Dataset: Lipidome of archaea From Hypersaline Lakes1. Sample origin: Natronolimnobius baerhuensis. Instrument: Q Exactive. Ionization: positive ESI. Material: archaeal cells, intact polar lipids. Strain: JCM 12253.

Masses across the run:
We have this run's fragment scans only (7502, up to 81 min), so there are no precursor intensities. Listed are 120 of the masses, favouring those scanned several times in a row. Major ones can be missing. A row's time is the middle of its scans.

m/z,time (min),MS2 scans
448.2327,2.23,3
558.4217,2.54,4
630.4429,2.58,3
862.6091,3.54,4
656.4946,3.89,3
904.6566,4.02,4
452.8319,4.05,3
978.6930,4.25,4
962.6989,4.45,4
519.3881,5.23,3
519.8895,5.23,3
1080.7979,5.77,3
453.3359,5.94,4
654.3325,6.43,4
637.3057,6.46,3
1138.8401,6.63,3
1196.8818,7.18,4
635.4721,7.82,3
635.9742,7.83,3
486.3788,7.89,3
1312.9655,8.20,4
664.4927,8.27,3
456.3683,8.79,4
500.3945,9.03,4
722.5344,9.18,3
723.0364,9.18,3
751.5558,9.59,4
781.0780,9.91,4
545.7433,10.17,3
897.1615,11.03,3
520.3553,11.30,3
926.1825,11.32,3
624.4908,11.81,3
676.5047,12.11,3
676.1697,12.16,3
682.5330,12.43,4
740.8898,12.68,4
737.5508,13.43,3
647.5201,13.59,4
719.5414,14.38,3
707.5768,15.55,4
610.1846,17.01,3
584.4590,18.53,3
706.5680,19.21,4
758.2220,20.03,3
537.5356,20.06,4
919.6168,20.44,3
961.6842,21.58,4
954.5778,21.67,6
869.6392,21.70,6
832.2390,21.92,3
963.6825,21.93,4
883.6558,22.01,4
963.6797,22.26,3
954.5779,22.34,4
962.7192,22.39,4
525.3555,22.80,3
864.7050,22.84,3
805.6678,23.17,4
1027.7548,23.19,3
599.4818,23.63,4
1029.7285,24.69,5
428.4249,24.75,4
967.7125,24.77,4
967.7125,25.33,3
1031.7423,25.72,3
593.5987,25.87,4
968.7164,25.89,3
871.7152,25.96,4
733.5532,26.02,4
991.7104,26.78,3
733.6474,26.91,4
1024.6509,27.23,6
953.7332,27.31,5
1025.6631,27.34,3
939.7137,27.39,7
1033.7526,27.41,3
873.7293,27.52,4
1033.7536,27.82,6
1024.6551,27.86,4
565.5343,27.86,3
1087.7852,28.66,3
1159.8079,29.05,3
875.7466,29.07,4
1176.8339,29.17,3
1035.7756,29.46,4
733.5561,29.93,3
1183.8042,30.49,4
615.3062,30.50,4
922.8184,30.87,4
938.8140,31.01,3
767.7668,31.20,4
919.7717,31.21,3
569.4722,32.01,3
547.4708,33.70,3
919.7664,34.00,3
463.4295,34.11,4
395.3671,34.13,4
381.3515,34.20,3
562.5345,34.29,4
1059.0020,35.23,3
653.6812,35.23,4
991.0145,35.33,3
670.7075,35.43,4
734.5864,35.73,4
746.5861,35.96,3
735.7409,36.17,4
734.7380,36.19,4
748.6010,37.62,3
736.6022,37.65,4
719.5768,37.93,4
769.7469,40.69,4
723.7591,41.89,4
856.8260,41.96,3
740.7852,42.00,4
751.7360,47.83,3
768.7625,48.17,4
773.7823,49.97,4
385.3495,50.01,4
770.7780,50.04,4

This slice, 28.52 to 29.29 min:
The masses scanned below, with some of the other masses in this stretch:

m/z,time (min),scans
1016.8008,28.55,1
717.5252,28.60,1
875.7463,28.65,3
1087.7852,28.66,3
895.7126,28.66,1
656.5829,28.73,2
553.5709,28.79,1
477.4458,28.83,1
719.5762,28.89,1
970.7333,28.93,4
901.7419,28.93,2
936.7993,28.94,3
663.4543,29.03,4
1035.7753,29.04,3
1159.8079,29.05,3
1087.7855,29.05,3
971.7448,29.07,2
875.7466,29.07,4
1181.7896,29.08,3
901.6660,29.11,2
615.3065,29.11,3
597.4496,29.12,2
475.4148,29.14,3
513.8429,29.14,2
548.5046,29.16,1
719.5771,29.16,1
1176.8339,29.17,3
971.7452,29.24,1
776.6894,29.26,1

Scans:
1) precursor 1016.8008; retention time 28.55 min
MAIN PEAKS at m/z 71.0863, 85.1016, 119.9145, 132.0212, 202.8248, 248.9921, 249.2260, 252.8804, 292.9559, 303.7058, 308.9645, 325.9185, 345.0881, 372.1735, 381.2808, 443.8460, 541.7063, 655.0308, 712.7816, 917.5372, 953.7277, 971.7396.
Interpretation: Fragments with one fitting formula: 85.1016 C6H13+, 71.0863 C5H11+. No formula scored well. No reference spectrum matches.

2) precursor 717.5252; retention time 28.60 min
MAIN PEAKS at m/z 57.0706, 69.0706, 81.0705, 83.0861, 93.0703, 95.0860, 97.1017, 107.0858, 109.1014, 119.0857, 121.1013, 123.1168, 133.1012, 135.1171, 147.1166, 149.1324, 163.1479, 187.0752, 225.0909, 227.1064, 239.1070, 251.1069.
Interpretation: Fragments with one fitting formula: 135.1171 C10H15+, 133.1012 C10H13+, 121.1013 C9H13+, 119.0857 C9H11+, 109.1014 C8H13+, 107.0858 C8H11+, 97.1017 C7H13+, 95.0860 C7H11+, 93.0703 C7H9+, 83.0861 C6H11+, 81.0705 C6H9+, 69.0706 C5H9+, 57.0706 C4H9+. No formula scored well. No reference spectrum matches.

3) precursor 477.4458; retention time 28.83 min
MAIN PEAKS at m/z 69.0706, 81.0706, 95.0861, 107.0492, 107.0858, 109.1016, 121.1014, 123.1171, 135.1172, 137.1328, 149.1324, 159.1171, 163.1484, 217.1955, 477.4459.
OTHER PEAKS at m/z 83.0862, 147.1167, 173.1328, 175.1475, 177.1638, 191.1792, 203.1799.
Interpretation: Fragments with one fitting formula: 173.1328 C13H17+, 163.1484 C12H19+, 159.1171 C12H15+, 137.1328 C10H17+, 135.1172 C10H15+, 123.1171 C9H15+, 121.1014 C9H13+, 109.1016 C8H13+, 107.0858 C8H11+, 107.0492 C7H7O+, 95.0861 C7H11+, 83.0862 C6H11+, 81.0706 C6H9+, 69.0706 C5H9+. No formula scored well. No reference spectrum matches.

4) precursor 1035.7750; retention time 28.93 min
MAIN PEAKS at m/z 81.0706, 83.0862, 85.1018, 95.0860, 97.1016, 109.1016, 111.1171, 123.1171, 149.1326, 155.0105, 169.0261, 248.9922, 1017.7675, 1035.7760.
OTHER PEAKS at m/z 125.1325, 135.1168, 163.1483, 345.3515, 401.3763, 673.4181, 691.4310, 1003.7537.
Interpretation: Losses from the precursor: H2O to 1017.7675. Fragments with one fitting formula: 163.1483 C12H19+, 149.1326 C11H17+, 125.1325 C9H17+, 123.1171 C9H15+, 111.1171 C8H15+, 109.1016 C8H13+, 97.1016 C7H13+, 95.0860 C7H11+, 85.1018 C6H13+, 83.0862 C6H11+, 81.0706 C6H9+. No formula scored well. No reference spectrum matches.

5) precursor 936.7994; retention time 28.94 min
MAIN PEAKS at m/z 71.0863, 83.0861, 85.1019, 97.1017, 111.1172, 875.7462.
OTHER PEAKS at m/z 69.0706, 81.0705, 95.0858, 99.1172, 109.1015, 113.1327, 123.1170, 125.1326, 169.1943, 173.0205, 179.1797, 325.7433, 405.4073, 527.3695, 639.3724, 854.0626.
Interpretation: Fragments with one fitting formula: 125.1326 C9H17+, 111.1172 C8H15+, 109.1015 C8H13+, 99.1172 C7H15+, 97.1017 C7H13+, 95.0858 C7H11+, 85.1019 C6H13+, 83.0861 C6H11+, 71.0863 C5H11+, 69.0706 C5H9+. No formula scored well. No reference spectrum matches.

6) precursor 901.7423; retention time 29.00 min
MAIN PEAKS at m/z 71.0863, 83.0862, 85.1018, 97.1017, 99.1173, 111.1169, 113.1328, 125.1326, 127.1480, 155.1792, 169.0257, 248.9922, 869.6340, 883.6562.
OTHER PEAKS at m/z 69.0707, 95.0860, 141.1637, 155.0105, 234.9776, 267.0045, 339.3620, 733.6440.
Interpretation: Fragments with one fitting formula: 169.0257 C6H5N2O4+, 125.1326 C9H17+, 113.1328 C8H17+, 111.1169 C8H15+, 99.1173 C7H15+, 97.1017 C7H13+, 85.1018 C6H13+, 83.0862 C6H11+, 71.0863 C5H11+, 69.0707 C5H9+. No formula scored well. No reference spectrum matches.

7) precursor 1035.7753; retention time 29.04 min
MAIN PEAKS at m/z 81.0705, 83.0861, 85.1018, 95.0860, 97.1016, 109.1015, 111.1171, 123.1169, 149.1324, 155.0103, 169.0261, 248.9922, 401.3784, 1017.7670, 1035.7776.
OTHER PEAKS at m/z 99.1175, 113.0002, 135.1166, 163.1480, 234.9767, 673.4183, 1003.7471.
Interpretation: Losses from the precursor: H2O to 1017.7670. Fragments with one fitting formula: 123.1169 C9H15+, 111.1171 C8H15+, 109.1015 C8H13+, 99.1175 C7H15+, 97.1016 C7H13+, 95.0860 C7H11+, 85.1018 C6H13+, 83.0861 C6H11+, 81.0705 C6H9+. No formula scored well. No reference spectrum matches.

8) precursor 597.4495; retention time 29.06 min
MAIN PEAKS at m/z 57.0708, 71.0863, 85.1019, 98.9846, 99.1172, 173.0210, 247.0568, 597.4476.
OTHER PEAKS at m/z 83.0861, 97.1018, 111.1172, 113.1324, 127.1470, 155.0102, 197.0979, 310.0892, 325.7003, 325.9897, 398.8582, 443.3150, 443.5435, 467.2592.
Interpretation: C31H66O8P+; most likely C31H65O8P as [M+H]+. No structure assigned.
Assigned peaks: 57.0708 = C4H9+ | 71.0863 = C5H11+ | 83.0861 = C6H11+ | 85.1019 = C6H13+ | 97.1018 = C7H13+ | 98.9846 = H4O4P+ | 99.1172 = C7H15+ | 111.1172 = C8H15+ | 113.1324 = C8H17+ | 155.0102 = C3H8O5P+ | 173.0210 = C3H10O6P+ | 197.0979 = C14H13O+ | 443.3150 = C21H48O7P+ | 597.4476 = C31H66O8P+ precursor

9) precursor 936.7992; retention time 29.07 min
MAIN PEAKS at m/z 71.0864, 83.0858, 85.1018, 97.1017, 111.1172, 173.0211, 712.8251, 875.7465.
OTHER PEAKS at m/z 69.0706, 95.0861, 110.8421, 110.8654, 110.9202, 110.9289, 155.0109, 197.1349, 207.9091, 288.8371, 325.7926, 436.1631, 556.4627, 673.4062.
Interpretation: Fragments with one fitting formula: 111.1172 C8H15+, 97.1017 C7H13+, 95.0861 C7H11+, 85.1018 C6H13+, 83.0858 C6H11+, 69.0706 C5H9+. No formula scored well. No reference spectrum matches.

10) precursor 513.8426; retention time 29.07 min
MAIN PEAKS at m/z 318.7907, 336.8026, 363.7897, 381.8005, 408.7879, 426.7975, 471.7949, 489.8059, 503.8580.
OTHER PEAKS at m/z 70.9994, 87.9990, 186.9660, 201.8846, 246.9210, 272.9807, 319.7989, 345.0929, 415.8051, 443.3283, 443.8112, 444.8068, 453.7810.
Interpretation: Likely inorganic or metal-containing ion.

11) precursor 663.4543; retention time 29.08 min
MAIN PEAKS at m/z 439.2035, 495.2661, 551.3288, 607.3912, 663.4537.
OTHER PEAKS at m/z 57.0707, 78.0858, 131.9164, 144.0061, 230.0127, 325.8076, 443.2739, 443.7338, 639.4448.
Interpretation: [M+H]+ of C42H63O4P, probably Tris(2,4-di-tert-butylphenyl)phosphate, CC(C)(C)c1ccc(OP(=O)(Oc2ccc(C(C)(C)C)cc2C(C)(C)C)Oc2ccc(C(C)(C)C)cc2C(C)(C)C)c(C(C)(C)C)c1.

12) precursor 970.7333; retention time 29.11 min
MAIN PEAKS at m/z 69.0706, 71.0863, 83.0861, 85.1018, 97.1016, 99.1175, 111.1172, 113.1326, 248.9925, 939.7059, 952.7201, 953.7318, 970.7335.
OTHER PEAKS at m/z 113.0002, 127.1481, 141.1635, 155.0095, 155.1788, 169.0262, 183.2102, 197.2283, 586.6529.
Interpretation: Fragments with one fitting formula: 113.1326 C8H17+, 111.1172 C8H15+, 99.1175 C7H15+, 97.1016 C7H13+, 85.1018 C6H13+, 83.0861 C6H11+, 71.0863 C5H11+, 69.0706 C5H9+. No formula scored well. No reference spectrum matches.

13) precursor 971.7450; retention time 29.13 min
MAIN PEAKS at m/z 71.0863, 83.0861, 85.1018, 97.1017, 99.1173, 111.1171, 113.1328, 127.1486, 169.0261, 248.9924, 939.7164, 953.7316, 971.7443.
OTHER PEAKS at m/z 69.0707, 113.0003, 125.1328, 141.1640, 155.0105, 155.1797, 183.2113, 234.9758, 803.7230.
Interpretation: Fragments with one fitting formula: 155.1797 C11H23+, 141.1640 C10H21+, 127.1486 C9H19+, 125.1328 C9H17+, 113.1328 C8H17+, 111.1171 C8H15+, 99.1173 C7H15+, 97.1017 C7H13+, 85.1018 C6H13+, 83.0861 C6H11+, 71.0863 C5H11+, 69.0707 C5H9+. No formula scored well. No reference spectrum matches.

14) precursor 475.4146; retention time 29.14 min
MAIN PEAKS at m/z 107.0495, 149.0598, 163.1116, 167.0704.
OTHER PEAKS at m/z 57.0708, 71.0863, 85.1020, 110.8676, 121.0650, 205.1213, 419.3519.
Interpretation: Likely octadecyl 3-(3-tert-butyl-4-hydroxyphenyl)propanoate, CCCCCCCCCCCCCCCCCCOC(=O)CCc1ccc(O)c(C(C)(C)C)c1 or a close isomer (C31H54O3, [M+H]+). Likely class: Fatty Acyls.
Assigned peaks: 57.0708 = C4H9+ | 71.0863 = C5H11+ | 85.1020 = C6H13+ | 107.0495 = C7H7O+ | 149.0598 = C9H9O2+ | 163.1116 = C11H15O+ | 167.0704 = C9H11O3+

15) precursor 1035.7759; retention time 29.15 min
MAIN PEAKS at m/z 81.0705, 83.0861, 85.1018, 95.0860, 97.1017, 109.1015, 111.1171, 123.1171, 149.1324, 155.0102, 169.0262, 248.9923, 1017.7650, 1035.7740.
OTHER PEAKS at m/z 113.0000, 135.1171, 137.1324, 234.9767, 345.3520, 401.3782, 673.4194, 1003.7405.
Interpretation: Fragments with one fitting formula: 135.1171 C10H15+, 123.1171 C9H15+, 111.1171 C8H15+, 109.1015 C8H13+, 97.1017 C7H13+, 95.0860 C7H11+, 85.1018 C6H13+, 83.0861 C6H11+, 81.0705 C6H9+. No formula scored well. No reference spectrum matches.

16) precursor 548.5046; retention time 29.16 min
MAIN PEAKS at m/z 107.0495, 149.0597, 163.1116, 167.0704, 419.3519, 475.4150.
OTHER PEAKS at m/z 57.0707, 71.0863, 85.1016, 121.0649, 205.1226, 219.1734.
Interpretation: Likely Irganox 1076, CCCCCCCCCCCCCCCCCCOC(=O)CCc1cc(C(C)(C)C)c(O)c(C(C)(C)C)c1 or a close isomer (C35H62O3, [M+NH4]+). Likely class: Fatty Acyls.
Assigned peaks: 57.0707 = C4H9+ | 71.0863 = C5H11+ | 107.0495 = C7H7O+ | 149.0597 = C9H9O2+ | 163.1116 = C11H15O+ | 167.0704 = C9H11O3+ | 205.1226 = C13H17O2+ | 475.4150 = C31H55O3+ loss of C4H11N

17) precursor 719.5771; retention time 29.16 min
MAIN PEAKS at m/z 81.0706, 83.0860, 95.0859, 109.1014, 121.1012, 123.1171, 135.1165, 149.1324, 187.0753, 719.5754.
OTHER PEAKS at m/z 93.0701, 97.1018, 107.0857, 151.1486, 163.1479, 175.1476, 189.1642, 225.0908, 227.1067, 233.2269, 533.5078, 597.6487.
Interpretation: C51H75O2+; most likely C51H74O2 as [M+H]+. No structure assigned. Likely class: Prenol lipids.
Structure candidates for C51H74O2 [M+H]+, most likely first: Dihydromenaquinone-8, CC(C)=CCCC(C)=CCCC(C)=CCCC(C)=CCCC(C)=CCCC(C)=CCCC(C)CCCC(C)=CCC1=C(C)C(=O)c2ccccc2C1=O (0.14) | something else (0.86)
Assigned peaks: 81.0706 = C6H9+ | 83.0860 = C6H11+ | 93.0701 = C7H9+ | 95.0859 = C7H11+ | 97.1018 = C7H13+ | 107.0857 = C8H11+ | 109.1014 = C8H13+ | 121.1012 = C9H13+ | 123.1171 = C9H15+ | 135.1165 = C10H15+ | 149.1324 = C11H17+ | 151.1486 = C11H19+ | 163.1479 = C12H19+ | 187.0753 = C12H11O2+ | 189.1642 = C14H21+ | 227.1067 = C15H15O2+ | 233.2269 = C17H29+ | 719.5754 = C51H75O2+ precursor

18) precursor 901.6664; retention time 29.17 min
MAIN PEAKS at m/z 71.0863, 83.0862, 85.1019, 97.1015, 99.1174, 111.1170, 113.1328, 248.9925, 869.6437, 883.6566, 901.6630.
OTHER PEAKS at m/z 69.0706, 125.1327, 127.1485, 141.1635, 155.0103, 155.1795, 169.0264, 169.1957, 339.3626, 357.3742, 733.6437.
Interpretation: Losses from the precursor: CH4O to 869.6437. Fragments with one fitting formula: 169.1957 C12H25+, 155.1795 C11H23+, 127.1485 C9H19+, 125.1327 C9H17+, 113.1328 C8H17+, 111.1170 C8H15+, 99.1174 C7H15+, 97.1015 C7H13+, 85.1019 C6H13+, 83.0862 C6H11+, 71.0863 C5H11+, 69.0706 C5H9+. No formula scored well. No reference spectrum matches.

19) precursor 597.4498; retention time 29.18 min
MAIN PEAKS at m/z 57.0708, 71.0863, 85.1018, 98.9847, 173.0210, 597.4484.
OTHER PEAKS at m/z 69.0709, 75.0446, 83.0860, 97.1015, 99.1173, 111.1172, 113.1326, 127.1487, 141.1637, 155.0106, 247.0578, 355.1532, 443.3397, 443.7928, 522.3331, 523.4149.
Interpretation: C31H66O8P+; most likely C31H65O8P as [M+H]+. No structure assigned.
Assigned peaks: 57.0708 = C4H9+ | 71.0863 = C5H11+ | 83.0860 = C6H11+ | 85.1018 = C6H13+ | 97.1015 = C7H13+ | 98.9847 = H4O4P+ | 99.1173 = C7H15+ | 111.1172 = C8H15+ | 113.1326 = C8H17+ | 127.1487 = C9H19+ | 141.1637 = C10H21+ | 155.0106 = C3H8O5P+ | 173.0210 = C3H10O6P+ | 247.0578 = C6H16O8P+ | 523.4149 = C28H60O6P+ loss of C3H6O2 | 597.4484 = C31H66O8P+ precursor

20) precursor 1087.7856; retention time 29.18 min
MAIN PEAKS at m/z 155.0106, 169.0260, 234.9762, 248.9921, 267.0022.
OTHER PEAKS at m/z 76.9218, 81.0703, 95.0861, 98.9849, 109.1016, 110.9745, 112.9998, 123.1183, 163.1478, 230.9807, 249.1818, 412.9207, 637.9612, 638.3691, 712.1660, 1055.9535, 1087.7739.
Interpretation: Fragments with one fitting formula: 95.0861 C7H11+, 81.0703 C6H9+. No formula scored well. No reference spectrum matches.

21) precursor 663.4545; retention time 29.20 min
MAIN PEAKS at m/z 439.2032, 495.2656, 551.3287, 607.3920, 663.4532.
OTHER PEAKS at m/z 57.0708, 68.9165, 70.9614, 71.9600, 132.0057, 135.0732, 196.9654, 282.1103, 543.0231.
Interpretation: [M+H]+ of C42H63O4P, probably Tris(2,4-di-tert-butylphenyl)phosphate, CC(C)(C)c1ccc(OP(=O)(Oc2ccc(C(C)(C)C)cc2C(C)(C)C)Oc2ccc(C(C)(C)C)cc2C(C)(C)C)c(C(C)(C)C)c1.

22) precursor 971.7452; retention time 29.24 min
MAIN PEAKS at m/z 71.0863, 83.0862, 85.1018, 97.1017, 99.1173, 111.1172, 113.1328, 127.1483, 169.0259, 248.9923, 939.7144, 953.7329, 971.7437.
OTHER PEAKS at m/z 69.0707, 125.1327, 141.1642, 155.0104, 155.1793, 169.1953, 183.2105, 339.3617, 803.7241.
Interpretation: Fragments with one fitting formula: 169.1953 C12H25+, 141.1642 C10H21+, 127.1483 C9H19+, 125.1327 C9H17+, 113.1328 C8H17+, 111.1172 C8H15+, 99.1173 C7H15+, 97.1017 C7H13+, 85.1018 C6H13+, 83.0862 C6H11+, 71.0863 C5H11+, 69.0707 C5H9+. No formula scored well. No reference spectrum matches.

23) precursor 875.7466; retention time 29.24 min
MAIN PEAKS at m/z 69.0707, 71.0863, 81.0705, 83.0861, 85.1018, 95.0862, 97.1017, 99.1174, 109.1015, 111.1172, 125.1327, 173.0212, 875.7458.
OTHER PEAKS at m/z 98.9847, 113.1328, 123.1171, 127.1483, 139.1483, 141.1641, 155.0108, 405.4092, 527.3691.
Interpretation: Fragments with one fitting formula: 141.1641 C10H21+, 139.1483 C10H19+, 127.1483 C9H19+, 125.1327 C9H17+, 123.1171 C9H15+, 113.1328 C8H17+, 111.1172 C8H15+, 109.1015 C8H13+, 99.1174 C7H15+, 97.1017 C7H13+, 95.0862 C7H11+, 85.1018 C6H13+, 83.0861 C6H11+, 81.0705 C6H9+, 71.0863 C5H11+, 69.0707 C5H9+. No formula scored well. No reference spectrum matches.

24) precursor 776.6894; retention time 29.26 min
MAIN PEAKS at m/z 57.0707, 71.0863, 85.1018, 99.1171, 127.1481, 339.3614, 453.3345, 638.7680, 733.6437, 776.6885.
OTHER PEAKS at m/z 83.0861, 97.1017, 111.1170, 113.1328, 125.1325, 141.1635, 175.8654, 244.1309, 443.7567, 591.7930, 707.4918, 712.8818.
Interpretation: The ion is C45H95NO6P+.
Assigned peaks: 57.0707 = C4H9+ | 71.0863 = C5H11+ | 83.0861 = C6H11+ | 85.1018 = C6H13+ | 97.1017 = C7H13+ | 99.1171 = C7H15+ | 111.1170 = C8H15+ | 113.1328 = C8H17+ | 125.1325 = C9H17+ | 127.1481 = C9H19+ | 141.1635 = C10H21+ | 244.1309 = C8H23NO5P+ | 453.3345 = C23H50O6P+ | 776.6885 = C45H95NO6P+ precursor

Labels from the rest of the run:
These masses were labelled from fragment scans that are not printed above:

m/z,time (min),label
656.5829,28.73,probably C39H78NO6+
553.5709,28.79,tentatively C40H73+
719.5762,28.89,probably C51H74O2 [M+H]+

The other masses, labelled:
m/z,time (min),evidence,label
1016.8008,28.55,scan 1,no label
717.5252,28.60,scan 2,no label
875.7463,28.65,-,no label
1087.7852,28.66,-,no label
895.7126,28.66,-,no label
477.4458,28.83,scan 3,no label
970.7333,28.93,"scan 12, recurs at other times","no label (perhaps background, or a peak's tail)"
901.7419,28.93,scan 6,no label
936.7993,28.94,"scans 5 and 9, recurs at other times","no label (perhaps background, or a peak's tail)"
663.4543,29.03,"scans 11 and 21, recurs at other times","likely Tris(2,4-di-tert-butylphenyl)phosphate, C42H63O4P [M+H]+, usually a lab contaminant (perhaps background, or a peak's tail)"
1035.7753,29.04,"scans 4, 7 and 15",no label
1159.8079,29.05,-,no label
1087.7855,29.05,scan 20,no label
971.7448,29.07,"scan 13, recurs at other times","no label (perhaps background, or a peak's tail)"
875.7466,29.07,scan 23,no label
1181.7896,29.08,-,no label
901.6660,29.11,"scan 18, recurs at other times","no label (perhaps background, or a peak's tail)"
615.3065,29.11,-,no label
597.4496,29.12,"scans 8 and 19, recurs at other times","probably C31H65O8P [M+H]+ (perhaps background, or a peak's tail)"
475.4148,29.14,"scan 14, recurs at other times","likely octadecyl 3-(3-tert-butyl-4-hydroxyphenyl)propanoate or an isomer, C31H54O3 [M+H]+, usually a lab contaminant (perhaps background, or a peak's tail)"
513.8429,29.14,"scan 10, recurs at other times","probably an inorganic or metal-containing ion (perhaps background, or a peak's tail)"
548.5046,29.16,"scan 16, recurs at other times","likely Irganox 1076 or an isomer, C35H62O3 [M+NH4]+, usually a lab contaminant (perhaps background, or a peak's tail)"
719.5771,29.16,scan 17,probably C51H74O2 [M+H]+
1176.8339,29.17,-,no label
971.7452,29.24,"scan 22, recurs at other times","no label (perhaps background, or a peak's tail)"
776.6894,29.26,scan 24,C45H95NO6P+